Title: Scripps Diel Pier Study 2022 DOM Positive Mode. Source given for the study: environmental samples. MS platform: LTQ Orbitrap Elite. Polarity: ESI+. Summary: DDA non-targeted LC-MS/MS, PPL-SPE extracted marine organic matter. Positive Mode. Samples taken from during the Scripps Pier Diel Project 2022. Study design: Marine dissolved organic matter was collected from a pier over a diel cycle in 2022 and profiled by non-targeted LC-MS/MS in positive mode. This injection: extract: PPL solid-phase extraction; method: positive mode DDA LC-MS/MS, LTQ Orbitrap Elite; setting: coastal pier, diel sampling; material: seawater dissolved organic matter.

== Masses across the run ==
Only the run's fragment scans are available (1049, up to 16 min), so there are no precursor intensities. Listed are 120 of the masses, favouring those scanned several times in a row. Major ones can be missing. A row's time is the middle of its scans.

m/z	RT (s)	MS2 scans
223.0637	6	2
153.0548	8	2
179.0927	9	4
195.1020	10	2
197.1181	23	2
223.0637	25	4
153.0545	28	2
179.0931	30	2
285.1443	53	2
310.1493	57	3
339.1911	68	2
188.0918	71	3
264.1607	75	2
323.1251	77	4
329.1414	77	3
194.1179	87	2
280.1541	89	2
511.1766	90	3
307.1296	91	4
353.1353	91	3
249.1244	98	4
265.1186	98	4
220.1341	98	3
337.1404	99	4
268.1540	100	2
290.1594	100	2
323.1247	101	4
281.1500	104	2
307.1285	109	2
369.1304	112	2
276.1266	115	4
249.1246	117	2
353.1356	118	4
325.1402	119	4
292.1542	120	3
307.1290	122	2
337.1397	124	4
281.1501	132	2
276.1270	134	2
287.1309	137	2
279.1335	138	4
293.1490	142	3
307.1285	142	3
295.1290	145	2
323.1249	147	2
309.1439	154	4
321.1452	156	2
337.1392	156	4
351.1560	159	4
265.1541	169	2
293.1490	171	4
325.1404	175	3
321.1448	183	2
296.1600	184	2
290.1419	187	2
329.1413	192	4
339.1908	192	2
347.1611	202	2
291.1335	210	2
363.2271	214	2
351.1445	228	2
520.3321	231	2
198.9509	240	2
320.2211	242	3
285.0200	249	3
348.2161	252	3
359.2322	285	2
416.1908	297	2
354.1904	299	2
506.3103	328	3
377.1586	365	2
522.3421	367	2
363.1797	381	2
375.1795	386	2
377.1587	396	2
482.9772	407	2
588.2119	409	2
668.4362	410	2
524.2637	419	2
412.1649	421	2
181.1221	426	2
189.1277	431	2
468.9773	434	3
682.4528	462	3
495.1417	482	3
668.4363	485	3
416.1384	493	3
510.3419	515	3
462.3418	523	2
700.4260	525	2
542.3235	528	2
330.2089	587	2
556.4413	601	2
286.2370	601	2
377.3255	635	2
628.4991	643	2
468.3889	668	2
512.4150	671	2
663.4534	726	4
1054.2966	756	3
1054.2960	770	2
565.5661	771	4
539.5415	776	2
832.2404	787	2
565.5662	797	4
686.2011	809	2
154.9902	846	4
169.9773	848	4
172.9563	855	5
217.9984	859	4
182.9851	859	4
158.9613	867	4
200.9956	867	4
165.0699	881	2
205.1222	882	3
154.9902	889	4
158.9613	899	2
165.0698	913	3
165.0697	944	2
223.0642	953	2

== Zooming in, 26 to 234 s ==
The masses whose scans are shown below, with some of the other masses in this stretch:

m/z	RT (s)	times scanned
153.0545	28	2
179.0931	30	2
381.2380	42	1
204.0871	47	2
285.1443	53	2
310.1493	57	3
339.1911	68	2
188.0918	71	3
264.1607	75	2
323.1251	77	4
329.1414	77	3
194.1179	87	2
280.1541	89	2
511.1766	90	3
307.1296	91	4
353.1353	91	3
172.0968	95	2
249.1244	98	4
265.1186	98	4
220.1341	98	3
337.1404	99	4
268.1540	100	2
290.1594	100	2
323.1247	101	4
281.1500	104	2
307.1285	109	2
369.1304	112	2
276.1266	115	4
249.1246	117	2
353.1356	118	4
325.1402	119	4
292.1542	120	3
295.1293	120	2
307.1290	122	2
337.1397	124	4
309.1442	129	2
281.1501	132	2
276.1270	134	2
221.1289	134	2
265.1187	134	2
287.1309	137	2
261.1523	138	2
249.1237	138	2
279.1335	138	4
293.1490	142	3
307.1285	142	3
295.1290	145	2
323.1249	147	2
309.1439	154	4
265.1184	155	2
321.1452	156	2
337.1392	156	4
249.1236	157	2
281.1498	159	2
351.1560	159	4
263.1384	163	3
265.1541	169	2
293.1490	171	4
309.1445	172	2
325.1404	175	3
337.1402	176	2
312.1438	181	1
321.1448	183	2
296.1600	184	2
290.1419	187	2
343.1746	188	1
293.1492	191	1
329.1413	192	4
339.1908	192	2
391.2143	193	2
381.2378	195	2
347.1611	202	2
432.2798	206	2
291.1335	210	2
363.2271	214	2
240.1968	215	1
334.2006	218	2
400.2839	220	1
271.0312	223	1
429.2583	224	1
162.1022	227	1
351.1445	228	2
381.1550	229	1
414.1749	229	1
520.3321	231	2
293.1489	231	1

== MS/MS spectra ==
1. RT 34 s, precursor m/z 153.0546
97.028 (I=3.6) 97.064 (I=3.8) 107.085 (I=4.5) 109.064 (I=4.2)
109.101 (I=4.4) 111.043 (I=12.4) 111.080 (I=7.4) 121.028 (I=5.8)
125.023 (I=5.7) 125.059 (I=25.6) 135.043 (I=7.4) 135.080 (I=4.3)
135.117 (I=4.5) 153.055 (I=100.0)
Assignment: Composition C8H9O3+; not identified further. Estimated probability 0.99.
Peaks:
- 153.055: precursor
- 135.043: C8H7O2+ (H2O lost)
- 125.059: C7H9O2+ (CO lost)
- 125.023: C6H5O3+ (C2H4 lost)
- 121.028: C7H5O2+ (CH4O lost)
- 111.043: C6H7O2+ (C2H2O lost)
- 109.064: C7H9O+ (CO2 lost)
- 97.064: C6H9O+ (C2O2 lost)
- 97.028: C5H5O2+ (C3H4O lost)

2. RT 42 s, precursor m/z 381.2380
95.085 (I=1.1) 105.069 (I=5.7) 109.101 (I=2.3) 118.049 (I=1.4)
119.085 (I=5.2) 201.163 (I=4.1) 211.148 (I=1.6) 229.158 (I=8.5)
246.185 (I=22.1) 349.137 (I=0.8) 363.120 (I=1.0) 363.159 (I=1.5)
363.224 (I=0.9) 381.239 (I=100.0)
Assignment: Formula only (level 4): C20H32N2O5, [M+H]+.
Peaks:
- 381.239: precursor
- 246.185: C16H24NO+ (C4H9NO4 lost)
- 229.158: C16H21O+ (C4H12N2O4 lost)
- 201.163: C15H21+ (C5H12N2O5 lost)
- 119.085: C9H11+
- 118.049: C4H8NO3+
- 109.101: C8H13+
- 105.069: C8H9+
- 95.085: C7H11+

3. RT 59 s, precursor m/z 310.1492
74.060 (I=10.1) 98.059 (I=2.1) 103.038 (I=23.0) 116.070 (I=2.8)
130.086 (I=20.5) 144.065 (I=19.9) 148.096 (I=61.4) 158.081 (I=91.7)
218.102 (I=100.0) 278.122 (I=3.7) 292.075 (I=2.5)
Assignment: C12H24NO8+; most likely C12H23NO8 as [M+H]+. No structure assigned. Estimated probability 0.92.
Ranked candidates for C12H23NO8 [M+H]+:
- 0.07 COC1OC(CC2(CO)NCC(O)C2O)C(O)C(O)C1O
- 0.05 COC1OC(CN2CC(O)C(O)C2CO)C(O)C(O)C1O
- 0.88 other
Peaks:
- 218.102: C9H16NO5+ (C3H8O3 lost)
- 158.081: C7H12NO3+ (C5H12O5 lost)
- 148.096: C6H14NO3+ (C6H10O5 lost)
- 144.065: C6H10NO3+ (C6H14O5 lost)
- 130.086: C6H12NO2+ (C6H12O6 lost)
- 103.038: C4H7O3+
- 74.060: C3H8NO+

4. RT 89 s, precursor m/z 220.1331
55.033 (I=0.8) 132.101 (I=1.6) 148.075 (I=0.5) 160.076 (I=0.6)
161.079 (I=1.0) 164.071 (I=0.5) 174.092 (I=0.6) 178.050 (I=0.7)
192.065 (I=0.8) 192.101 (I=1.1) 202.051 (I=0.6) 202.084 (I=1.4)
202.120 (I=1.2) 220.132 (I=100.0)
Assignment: Composition C13H18NO2+; not identified further. A better scan would help confirm this.

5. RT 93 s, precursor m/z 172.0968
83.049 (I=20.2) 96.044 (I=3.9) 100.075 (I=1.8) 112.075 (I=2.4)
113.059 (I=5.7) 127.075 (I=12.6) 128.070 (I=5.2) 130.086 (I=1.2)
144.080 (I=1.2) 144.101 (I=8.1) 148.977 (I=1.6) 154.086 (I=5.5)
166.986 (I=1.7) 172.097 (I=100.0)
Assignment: Ion formula probably C8H14NO3+. Estimated probability 0.85.
Peaks:
- 172.097: precursor
- 154.086: C8H12NO2+ (H2O lost)
- 144.101: C7H14NO2+ (CO lost)
- 130.086: C6H12NO2+ (C2H2O lost)
- 128.070: C6H10NO2+ (C2H4O lost)
- 127.075: C7H11O2+ (CH3NO lost)
- 113.059: C6H9O2+ (C2H5NO lost)
- 112.075: C6H10NO+ (C2H4O2 lost)
- 100.075: C5H10NO+ (C3H4O2 lost)
- 96.044: C5H6NO+ (C3H8O2 lost)
- 83.049: C5H7O+ (C3H7NO2 lost)

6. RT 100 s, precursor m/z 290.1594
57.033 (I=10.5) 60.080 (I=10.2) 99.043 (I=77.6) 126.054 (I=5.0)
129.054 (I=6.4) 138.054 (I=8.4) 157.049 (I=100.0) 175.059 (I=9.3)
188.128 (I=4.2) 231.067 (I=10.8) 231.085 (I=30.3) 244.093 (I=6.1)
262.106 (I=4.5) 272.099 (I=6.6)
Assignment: Ion formula probably C13H24NO6+. Estimated probability 0.68.
Peaks:
- 231.085: C10H15O6+ (C3H9N lost)
- 188.128: C9H18NO3+ (C4H6O3 lost)
- 175.059: C7H11O5+ (C6H13NO lost)
- 157.049: C7H9O4+ (C6H15NO2 lost)
- 138.054: C7H8NO2+
- 129.054: C6H9O3+ (C7H15NO3 lost)
- 126.054: C6H8NO2+ (C7H16O4 lost)
- 99.043: C5H7O2+ (C8H17NO4 lost)
- 60.080: C3H10N+
- 57.033: C3H5O+

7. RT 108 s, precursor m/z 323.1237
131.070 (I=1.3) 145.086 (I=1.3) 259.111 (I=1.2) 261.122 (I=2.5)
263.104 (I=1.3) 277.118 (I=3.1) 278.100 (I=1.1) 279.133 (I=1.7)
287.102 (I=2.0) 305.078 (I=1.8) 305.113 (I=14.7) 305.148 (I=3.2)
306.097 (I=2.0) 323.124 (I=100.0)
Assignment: Composition C15H19N2O6+; not identified further. Estimated probability 1.00.
Peaks:
- 323.124: precursor
- 306.097: C15H16NO6+ (NH3 lost)
- 305.113: C15H17N2O5+ (H2O lost)
- 287.102: C15H15N2O4+ (2 H2O lost)
- 279.133: C14H19N2O4+ (CO2 lost)
- 277.118: C14H17N2O4+ (CH2O2 lost)
- 261.122: C14H17N2O3+ (CH2O3 lost)
- 145.086: C7H13O3+ (C8H6N2O3 lost)
- 131.070: C6H11O3+ (C9H8N2O3 lost)

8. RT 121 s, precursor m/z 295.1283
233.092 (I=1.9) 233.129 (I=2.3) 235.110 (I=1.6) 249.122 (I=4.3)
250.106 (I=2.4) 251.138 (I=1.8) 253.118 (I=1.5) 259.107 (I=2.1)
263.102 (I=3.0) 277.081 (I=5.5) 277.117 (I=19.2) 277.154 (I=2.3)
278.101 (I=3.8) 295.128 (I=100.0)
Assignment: Composition C14H19N2O5+; not identified further. Estimated probability 0.95.
Peaks:
- 295.128: precursor
- 278.101: C14H16NO5+ (NH3 lost)
- 277.117: C14H17N2O4+ (H2O lost)
- 263.102: C13H15N2O4+ (CH4O lost)
- 259.107: C14H15N2O3+ (2 H2O lost)
- 251.138: C13H19N2O3+ (CO2 lost)
- 250.106: C13H16NO4+ (CH3NO lost)
- 249.122: C13H17N2O3+ (CH2O2 lost)
- 233.092: C12H13N2O3+ (C2H6O2 lost)

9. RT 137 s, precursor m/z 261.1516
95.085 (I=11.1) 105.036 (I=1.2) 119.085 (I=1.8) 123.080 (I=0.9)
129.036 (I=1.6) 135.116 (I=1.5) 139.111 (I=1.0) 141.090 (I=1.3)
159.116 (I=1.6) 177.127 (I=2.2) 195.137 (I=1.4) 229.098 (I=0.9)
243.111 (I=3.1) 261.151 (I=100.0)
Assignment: Formula only (level 4): ion C13H25O3S+; adduct uncertain.
Peaks:
- 261.151: precursor
- 195.137: C12H19O2+
- 177.127: C12H17O+
- 159.116: C12H15+
- 141.090: C8H13O2+ (C5H12OS lost)
- 139.111: C9H15O+ (C4H10O2S lost)
- 135.116: C10H15+
- 129.036: C6H9OS+ (C7H16O2 lost)
- 123.080: C8H11O+
- 119.085: C9H11+
- 105.036: C4H9OS+ (C9H16O2 lost)
- 95.085: C7H11+ (C6H14O3S lost)

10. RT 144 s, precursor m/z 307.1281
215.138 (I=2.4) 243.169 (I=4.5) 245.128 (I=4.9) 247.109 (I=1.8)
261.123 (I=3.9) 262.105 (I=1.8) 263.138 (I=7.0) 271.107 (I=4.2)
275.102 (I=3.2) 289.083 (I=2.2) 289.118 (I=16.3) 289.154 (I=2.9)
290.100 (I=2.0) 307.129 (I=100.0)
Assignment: Composition C15H19N2O5+; not identified further. Estimated probability 0.99.
Peaks:
- 307.129: precursor
- 289.118: C15H17N2O4+ (H2O lost)
- 275.102: C14H15N2O4+ (CH4O lost)
- 271.107: C15H15N2O3+ (2 H2O lost)
- 263.138: C14H19N2O3+ (CO2 lost)
- 262.105: C14H16NO4+ (CH3NO lost)
- 261.123: C14H17N2O3+ (CH2O2 lost)
- 245.128: C14H17N2O2+ (CH2O3 lost)

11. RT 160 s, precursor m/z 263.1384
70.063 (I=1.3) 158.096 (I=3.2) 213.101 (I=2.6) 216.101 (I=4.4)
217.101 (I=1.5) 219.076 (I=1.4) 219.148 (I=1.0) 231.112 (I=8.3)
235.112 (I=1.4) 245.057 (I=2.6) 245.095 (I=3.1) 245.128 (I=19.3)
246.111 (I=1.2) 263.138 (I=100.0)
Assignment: Composition C14H19N2O3+; not identified further. Estimated probability 0.99.
Peaks:
- 263.138: precursor
- 246.111: C14H16NO3+ (NH3 lost)
- 245.128: C14H17N2O2+ (H2O lost)
- 231.112: C13H15N2O2+ (CH4O lost)
- 219.148: C13H19N2O+ (CO2 lost)
- 219.076: C11H11N2O3+ (C3H8 lost)
- 216.101: C13H14NO2+ (CH5NO lost)
- 213.101: C13H13N2O+
- 158.096: C11H12N+ (C3H7NO3 lost)

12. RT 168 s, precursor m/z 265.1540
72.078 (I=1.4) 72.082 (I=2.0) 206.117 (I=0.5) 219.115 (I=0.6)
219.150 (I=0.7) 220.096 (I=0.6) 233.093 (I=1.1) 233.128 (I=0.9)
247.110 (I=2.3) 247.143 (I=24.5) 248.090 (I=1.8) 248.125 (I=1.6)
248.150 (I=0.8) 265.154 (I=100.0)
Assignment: Composition C14H21N2O3+; not identified further. Estimated probability 1.00.
Ranked candidates for C14H20N2O3 [M+H]+:
- 0.05 CC(C)C(NC(=O)CNCc1ccccc1)C(=O)O
- 0.04 Phenylalanylvaline, CC(C)C(NC(=O)C(N)Cc1ccccc1)C(=O)O
- 0.04 Valylphenylalanine, CC(C)C(N)C(=O)NC(Cc1ccccc1)C(=O)O
- 0.87 other
Peaks:
- 265.154: precursor
- 247.143: C14H19N2O2+ (H2O lost)

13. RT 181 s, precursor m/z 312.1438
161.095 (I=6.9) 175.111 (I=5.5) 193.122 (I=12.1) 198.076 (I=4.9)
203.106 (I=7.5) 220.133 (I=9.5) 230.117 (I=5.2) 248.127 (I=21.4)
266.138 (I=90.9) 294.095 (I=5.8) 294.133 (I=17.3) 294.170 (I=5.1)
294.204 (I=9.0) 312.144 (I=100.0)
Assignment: [M+H]+, C15H21NO6, CC(=CC=CC(C)C(=O)O)C1CNC(C(=O)O)C1CC(=O)O, 3-Pyrrolidineacetic acid, 2-carboxy-4-[(1Z,3E,5R)-5-carboxy-1-methyl-1,3-hexadien-1-yl]-, (2S,3S,4S)- [level 2] Stereochemistry is not determined. Compound class: Organic acids and derivatives / Carboxylic acids and derivatives.
Peaks:
- 312.144: precursor
- 294.133: C15H20NO5+ (H2O lost)
- 266.138: C14H20NO4+ (CH2O2 lost)
- 248.127: C14H18NO3+ (CH2O2 + H2O lost)
- 230.117: C14H16NO2+
- 220.133: C13H18NO2+ (C2H4O4 lost)
- 203.106: C13H15O2+ (C2H7NO4 lost)
- 198.076: C9H12NO4+ (C6H10O2 lost)
- 193.122: C12H17O2+ (C3H5NO4 lost)
- 175.111: C12H15O+ (C3H7NO5 lost)
- 161.095: C11H13O+ (C4H9NO5 lost)

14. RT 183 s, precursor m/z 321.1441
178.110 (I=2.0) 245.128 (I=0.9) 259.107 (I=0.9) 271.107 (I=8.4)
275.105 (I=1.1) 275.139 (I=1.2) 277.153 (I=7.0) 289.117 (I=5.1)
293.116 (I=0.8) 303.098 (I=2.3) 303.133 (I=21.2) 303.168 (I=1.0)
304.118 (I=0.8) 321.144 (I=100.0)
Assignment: Composition C16H21N2O5+; not identified further. Estimated probability 1.00.
Peaks:
- 321.144: precursor
- 303.133: C16H19N2O4+ (H2O lost)
- 289.117: C15H17N2O4+ (CH4O lost)
- 277.153: C15H21N2O3+ (CO2 lost)
- 275.139: C15H19N2O3+ (CH2O2 lost)
- 271.107: C15H15N2O3+
- 259.107: C14H15N2O3+ (C2H6O2 lost)
- 245.128: C14H17N2O2+ (C2H4O3 lost)

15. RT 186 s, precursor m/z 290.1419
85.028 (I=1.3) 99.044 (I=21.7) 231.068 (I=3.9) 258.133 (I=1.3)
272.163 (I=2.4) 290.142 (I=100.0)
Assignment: Composition C13H24NO4S+; not identified further. Estimated probability 0.95.
Peaks:
- 290.142: precursor
- 231.068: C10H15O4S+ (C3H9N lost)
- 99.044: C5H7O2+ (C8H17NO2S lost)
- 85.028: C4H5O2+

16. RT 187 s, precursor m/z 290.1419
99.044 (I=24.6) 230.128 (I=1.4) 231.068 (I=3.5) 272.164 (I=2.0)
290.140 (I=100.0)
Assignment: Composition C13H24NO4S+; not identified further. A better scan would help confirm this. Estimated probability 0.93.
Peaks:
- 290.140: precursor
- 231.068: C10H15O4S+ (C3H9N lost)
- 99.044: C5H7O2+ (C8H17NO2S lost)

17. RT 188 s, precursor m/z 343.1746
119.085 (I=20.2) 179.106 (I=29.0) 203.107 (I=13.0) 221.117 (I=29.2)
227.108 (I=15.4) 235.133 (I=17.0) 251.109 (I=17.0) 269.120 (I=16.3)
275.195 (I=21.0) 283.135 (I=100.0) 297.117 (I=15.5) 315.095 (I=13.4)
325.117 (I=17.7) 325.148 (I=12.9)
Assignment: By mass alone: 119.085 C9H11+. No confident formula. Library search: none.

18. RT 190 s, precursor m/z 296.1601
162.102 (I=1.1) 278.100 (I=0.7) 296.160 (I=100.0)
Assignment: C14H22N3O4+; most likely C14H21N3O4 as [M+H]+. No structure assigned. A better scan would help confirm this. Estimated probability 0.79.
Peaks:
- 296.160: precursor
- 162.102: C9H12N3+ (C5H10O4 lost)

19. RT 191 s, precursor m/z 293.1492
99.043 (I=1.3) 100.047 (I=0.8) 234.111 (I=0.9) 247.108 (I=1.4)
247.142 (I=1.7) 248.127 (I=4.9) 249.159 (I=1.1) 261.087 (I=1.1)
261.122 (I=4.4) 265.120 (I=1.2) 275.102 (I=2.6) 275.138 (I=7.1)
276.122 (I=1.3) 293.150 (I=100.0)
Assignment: C15H21N2O4+; most likely C15H20N2O4 as [M+H]+. No structure assigned. Estimated probability 0.71.
Ranked candidates for C15H20N2O4 [M+H]+:
- 0.11 Bripiodionen, CC(C)C1OC(=C2C(=O)C(CC(N)=O)N=C2O)C=CC1C
- 0.09 Epiderstatin, CC1CC(C)C(O)=NC1=CC(=O)CC1CC(=O)N=C(O)C1
- 0.80 other
Peaks:
- 293.150: precursor
- 276.122: C15H18NO4+ (NH3 lost)
- 275.138: C15H19N2O3+ (H2O lost)
- 261.122: C14H17N2O3+ (CH4O lost)
- 249.159: C14H21N2O2+ (CO2 lost)
- 248.127: C14H18NO3+ (CH3NO lost)
- 247.142: C14H19N2O2+ (CH2O2 lost)
- 234.111: C13H16NO3+ (C2H5NO lost)
- 99.043: C5H7O2+ (C10H14N2O2 lost)

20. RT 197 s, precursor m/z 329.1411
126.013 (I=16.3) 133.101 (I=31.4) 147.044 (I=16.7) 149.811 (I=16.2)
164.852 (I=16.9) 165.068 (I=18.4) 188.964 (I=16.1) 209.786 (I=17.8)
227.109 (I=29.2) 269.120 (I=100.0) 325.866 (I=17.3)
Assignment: Losses from the precursor: C2H4O2 to 269.120. By mass alone: 133.101 C10H13+. Ranked ion formulas (unconfirmed): C16H25O5S+ 0.37. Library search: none.

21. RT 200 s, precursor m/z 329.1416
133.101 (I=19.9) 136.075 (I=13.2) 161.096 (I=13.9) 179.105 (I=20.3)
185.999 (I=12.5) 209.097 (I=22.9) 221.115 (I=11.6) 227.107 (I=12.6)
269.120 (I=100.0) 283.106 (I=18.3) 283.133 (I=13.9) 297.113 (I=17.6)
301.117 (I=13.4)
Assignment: Losses from the precursor: C2H4O2 to 269.120. By mass alone: 136.075 C8H10NO+, 133.101 C10H13+. Ranked ion formulas (unconfirmed): C16H25O5S+ 0.11. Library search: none.

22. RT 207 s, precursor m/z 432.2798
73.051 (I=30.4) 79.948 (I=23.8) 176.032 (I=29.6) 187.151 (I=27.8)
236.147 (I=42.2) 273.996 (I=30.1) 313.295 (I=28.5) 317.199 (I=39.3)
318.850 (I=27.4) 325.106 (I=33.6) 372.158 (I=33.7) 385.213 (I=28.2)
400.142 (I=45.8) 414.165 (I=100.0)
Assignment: Composition C18H42NO10+; not identified further. A better scan would help confirm this.

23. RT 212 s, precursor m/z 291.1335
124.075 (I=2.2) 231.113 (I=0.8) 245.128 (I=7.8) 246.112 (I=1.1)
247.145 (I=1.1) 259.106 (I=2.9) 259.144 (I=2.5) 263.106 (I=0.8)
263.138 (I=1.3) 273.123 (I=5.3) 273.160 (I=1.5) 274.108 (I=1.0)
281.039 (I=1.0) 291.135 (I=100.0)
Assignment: Losses from the precursor: H2O to 273.123, CO to 263.138, CH4O to 259.106, CH2O2 to 245.128. By mass alone: 124.075 C7H10NO+. No confident formula. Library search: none.

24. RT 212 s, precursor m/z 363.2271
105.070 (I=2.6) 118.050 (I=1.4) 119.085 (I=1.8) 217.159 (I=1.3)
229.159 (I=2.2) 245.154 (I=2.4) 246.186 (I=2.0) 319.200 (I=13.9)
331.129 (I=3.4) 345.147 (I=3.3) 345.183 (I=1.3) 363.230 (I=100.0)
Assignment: By mass alone: 119.085 C9H11+, 118.050 C4H8NO3+, 105.070 C8H9+. Ranked ion formulas (unconfirmed): C20H31N2O4+ 0.49. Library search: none.

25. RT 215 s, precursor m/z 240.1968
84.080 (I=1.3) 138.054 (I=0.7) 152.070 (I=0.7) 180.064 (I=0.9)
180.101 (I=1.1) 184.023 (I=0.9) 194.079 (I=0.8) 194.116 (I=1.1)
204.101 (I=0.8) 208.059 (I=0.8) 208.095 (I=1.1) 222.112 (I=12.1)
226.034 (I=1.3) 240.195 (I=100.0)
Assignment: By mass alone: 84.080 C5H10N+. No confident formula. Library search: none.

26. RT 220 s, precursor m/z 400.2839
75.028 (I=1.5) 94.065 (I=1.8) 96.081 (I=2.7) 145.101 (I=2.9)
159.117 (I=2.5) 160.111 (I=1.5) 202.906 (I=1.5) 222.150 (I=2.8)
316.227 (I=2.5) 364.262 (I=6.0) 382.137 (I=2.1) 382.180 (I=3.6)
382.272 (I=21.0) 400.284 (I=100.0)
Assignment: Ion formula probably C25H38NO3+. A better scan would help confirm this. Estimated probability 0.83.
Peaks:
- 400.284: precursor
- 382.272: C25H36NO2+ (H2O lost)
- 364.262: C25H34NO+ (2 H2O lost)
- 160.111: C11H14N+
- 159.117: C12H15+
- 145.101: C11H13+
- 96.081: C6H10N+
- 94.065: C6H8N+

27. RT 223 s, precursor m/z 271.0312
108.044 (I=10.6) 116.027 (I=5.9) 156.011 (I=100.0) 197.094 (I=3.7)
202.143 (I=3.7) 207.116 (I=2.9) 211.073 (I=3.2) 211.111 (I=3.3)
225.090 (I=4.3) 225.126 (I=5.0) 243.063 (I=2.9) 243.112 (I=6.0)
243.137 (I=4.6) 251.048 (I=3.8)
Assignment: [M+H]+ of C9H10N4O2S2, probably sulfamethizole, Cc1nnc(NS(=O)(=O)c2ccc(N)cc2)s1. Estimated probability 0.81. Class: Benzene and substituted derivatives.
Ranked candidates for C9H10N4O2S2 [M+H]+:
- 0.81 sulfamethizole, Cc1nnc(NS(=O)(=O)c2ccc(N)cc2)s1
- 0.09 Cc1nsc(NS(=O)(=O)c2ccc(N)cc2)n1
- 0.10 other
Peaks:
- 156.011: C6H6NO2S+ (C3H5N3S lost)
- 116.027: C3H6N3S+ (C6H5NO2S lost)
- 108.044: C6H6NO+ (C3H5N3OS2 lost)

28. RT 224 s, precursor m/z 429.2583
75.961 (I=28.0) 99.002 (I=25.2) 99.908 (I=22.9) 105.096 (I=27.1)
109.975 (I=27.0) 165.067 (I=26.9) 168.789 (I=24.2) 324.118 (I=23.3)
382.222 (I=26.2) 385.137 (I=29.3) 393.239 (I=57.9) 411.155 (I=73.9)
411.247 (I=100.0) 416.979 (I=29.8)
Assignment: Composition C21H37N2O7+; not identified further. A better scan would help confirm this.

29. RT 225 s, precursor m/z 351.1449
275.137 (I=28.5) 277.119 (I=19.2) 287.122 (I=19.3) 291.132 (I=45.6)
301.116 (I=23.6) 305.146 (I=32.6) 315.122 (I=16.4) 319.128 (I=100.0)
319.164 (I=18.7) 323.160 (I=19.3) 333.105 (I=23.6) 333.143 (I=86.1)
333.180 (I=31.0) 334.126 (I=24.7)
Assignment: Losses from the precursor: 2 H2O to 315.122. No confident formula. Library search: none.

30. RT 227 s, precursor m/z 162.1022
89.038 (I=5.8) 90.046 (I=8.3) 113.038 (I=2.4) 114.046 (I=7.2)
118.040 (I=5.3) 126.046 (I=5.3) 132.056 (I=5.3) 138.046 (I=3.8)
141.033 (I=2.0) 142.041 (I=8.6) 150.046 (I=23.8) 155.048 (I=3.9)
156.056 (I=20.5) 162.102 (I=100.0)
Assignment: By mass alone: 89.038 C7H5+. No confident formula. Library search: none.

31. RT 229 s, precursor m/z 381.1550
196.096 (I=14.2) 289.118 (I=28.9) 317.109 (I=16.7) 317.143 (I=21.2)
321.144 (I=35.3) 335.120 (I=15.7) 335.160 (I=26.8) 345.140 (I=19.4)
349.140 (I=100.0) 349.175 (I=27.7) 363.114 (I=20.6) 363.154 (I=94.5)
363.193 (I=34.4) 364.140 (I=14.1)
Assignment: No confident formula. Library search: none.

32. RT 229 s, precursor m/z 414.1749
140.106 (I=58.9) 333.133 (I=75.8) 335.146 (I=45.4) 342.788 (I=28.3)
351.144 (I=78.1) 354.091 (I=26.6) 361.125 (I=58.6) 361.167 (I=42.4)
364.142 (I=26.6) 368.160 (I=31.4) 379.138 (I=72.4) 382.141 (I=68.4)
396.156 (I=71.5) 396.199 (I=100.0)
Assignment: Ion formula probably C19H28NO9+. A better scan would help confirm this.

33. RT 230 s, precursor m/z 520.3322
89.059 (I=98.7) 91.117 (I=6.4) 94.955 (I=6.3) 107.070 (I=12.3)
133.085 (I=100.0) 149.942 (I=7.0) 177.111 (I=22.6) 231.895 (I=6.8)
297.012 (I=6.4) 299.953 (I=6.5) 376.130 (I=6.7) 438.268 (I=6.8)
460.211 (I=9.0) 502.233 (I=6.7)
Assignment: C22H46O12, seen as [M+NH4]+; assigned to undecaethylene glycol, OCCOCCOCCOCCOCCOCCOCCOCCOCCOCCOCCO. Estimated probability 0.91. Class: Organooxygen compounds.
Ranked candidates for C22H46O12 [M+NH4]+:
- 0.91 undecaethylene glycol, OCCOCCOCCOCCOCCOCCOCCOCCOCCOCCOCCO
- 0.09 other
Peaks:
- 438.268: C20H40NO9+
- 177.111: C8H17O4+
- 133.085: C6H13O3+
- 107.070: C4H11O3+
- 89.059: C4H9O2+

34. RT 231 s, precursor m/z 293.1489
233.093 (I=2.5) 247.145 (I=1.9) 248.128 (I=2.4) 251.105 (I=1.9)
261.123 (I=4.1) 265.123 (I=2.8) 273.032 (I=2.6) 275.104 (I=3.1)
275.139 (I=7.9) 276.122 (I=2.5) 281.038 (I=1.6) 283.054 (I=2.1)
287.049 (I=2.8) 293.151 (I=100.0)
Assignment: Losses from the precursor: NH3 to 276.122, CH4O to 261.123, CH3NO to 248.128. No confident formula. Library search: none.

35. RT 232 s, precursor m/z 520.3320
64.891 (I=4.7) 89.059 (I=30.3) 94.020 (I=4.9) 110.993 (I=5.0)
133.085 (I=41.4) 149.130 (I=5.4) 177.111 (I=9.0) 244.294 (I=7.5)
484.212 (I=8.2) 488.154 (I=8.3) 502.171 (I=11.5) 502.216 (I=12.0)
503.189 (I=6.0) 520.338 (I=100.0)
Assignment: By mass alone: 133.085 C6H13O3+, 89.059 C4H9O2+. Possible markers: 133.085 (polyethylene glycol unit), 89.059 (polyethylene glycol unit). No confident formula. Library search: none.

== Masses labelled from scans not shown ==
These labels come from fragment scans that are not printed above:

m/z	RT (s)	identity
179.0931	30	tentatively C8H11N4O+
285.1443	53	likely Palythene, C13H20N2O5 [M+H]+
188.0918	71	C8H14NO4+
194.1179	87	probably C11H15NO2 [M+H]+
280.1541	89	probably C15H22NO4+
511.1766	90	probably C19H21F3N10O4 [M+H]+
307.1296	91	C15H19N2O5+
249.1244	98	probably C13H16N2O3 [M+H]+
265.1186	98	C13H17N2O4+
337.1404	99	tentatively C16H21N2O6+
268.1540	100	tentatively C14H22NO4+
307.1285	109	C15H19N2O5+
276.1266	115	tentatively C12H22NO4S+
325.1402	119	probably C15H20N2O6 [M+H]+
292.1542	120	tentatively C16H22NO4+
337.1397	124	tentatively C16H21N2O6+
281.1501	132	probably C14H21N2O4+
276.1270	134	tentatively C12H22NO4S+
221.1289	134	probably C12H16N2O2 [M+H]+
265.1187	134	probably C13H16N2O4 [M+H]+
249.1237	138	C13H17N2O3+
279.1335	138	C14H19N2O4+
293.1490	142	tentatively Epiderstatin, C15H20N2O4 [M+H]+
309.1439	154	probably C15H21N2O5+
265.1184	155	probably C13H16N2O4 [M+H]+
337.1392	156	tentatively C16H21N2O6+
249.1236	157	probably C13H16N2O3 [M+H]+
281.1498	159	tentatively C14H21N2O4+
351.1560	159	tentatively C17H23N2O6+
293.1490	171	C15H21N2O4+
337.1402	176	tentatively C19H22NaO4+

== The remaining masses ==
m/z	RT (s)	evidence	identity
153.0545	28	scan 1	C8H9O3+
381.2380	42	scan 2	probably C20H32N2O5 [M+H]+
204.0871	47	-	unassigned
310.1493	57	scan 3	probably C12H23NO8 [M+H]+
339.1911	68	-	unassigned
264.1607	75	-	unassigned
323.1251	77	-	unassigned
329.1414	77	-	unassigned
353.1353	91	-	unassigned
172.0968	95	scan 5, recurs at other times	tentatively C8H14NO3+ (perhaps background, or a peak's tail)
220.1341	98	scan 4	probably C13H18NO2+
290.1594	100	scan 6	tentatively C13H24NO6+
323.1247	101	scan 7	C15H19N2O6+
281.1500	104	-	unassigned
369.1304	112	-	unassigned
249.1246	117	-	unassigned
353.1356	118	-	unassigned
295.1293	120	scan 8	C14H19N2O5+
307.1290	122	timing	probably [M+H-H2O]+ of the molecule that gives 325.1402 (C15H20N2O6)
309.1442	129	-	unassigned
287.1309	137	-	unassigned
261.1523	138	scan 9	C13H25O3S+
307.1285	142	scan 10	C15H19N2O5+
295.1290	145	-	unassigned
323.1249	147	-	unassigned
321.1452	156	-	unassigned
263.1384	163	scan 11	C14H19N2O3+
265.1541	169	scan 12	C14H21N2O3+
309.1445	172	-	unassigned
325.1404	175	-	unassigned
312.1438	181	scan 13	putatively 3-Pyrrolidineacetic acid, 2-carboxy-4-[(1Z,3E,5R)-5-carboxy-1-methyl-1,3-hexadien-1-yl]-, (2S,3S,4S)-, C15H21NO6 [M+H]+
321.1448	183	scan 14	C16H21N2O5+
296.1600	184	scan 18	probably C14H21N3O4 [M+H]+
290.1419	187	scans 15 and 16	C13H24NO4S+
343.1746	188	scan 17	unassigned
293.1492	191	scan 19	probably C15H20N2O4 [M+H]+
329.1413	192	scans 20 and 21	unassigned
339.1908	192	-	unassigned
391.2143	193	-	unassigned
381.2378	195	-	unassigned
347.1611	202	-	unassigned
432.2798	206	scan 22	probably C18H42NO10+
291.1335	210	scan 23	unassigned
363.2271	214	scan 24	unassigned
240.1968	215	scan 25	unassigned
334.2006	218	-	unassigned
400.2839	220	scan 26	tentatively C25H38NO3+
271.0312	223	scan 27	likely sulfamethizole, C9H10N4O2S2 [M+H]+, often an added standard
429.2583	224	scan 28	probably C21H37N2O7+
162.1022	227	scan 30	unassigned
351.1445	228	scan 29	unassigned
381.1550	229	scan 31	unassigned
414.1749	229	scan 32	tentatively C19H28NO9+
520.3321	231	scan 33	undecaethylene glycol, C22H46O12 [M+NH4]+, usually a lab contaminant
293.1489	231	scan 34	unassigned

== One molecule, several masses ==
- At 119 s, 2 masses probably come from one molecule, C15H20N2O6: 325.1402 [M+H]+ and 307.1290 [M+H-H2O]+.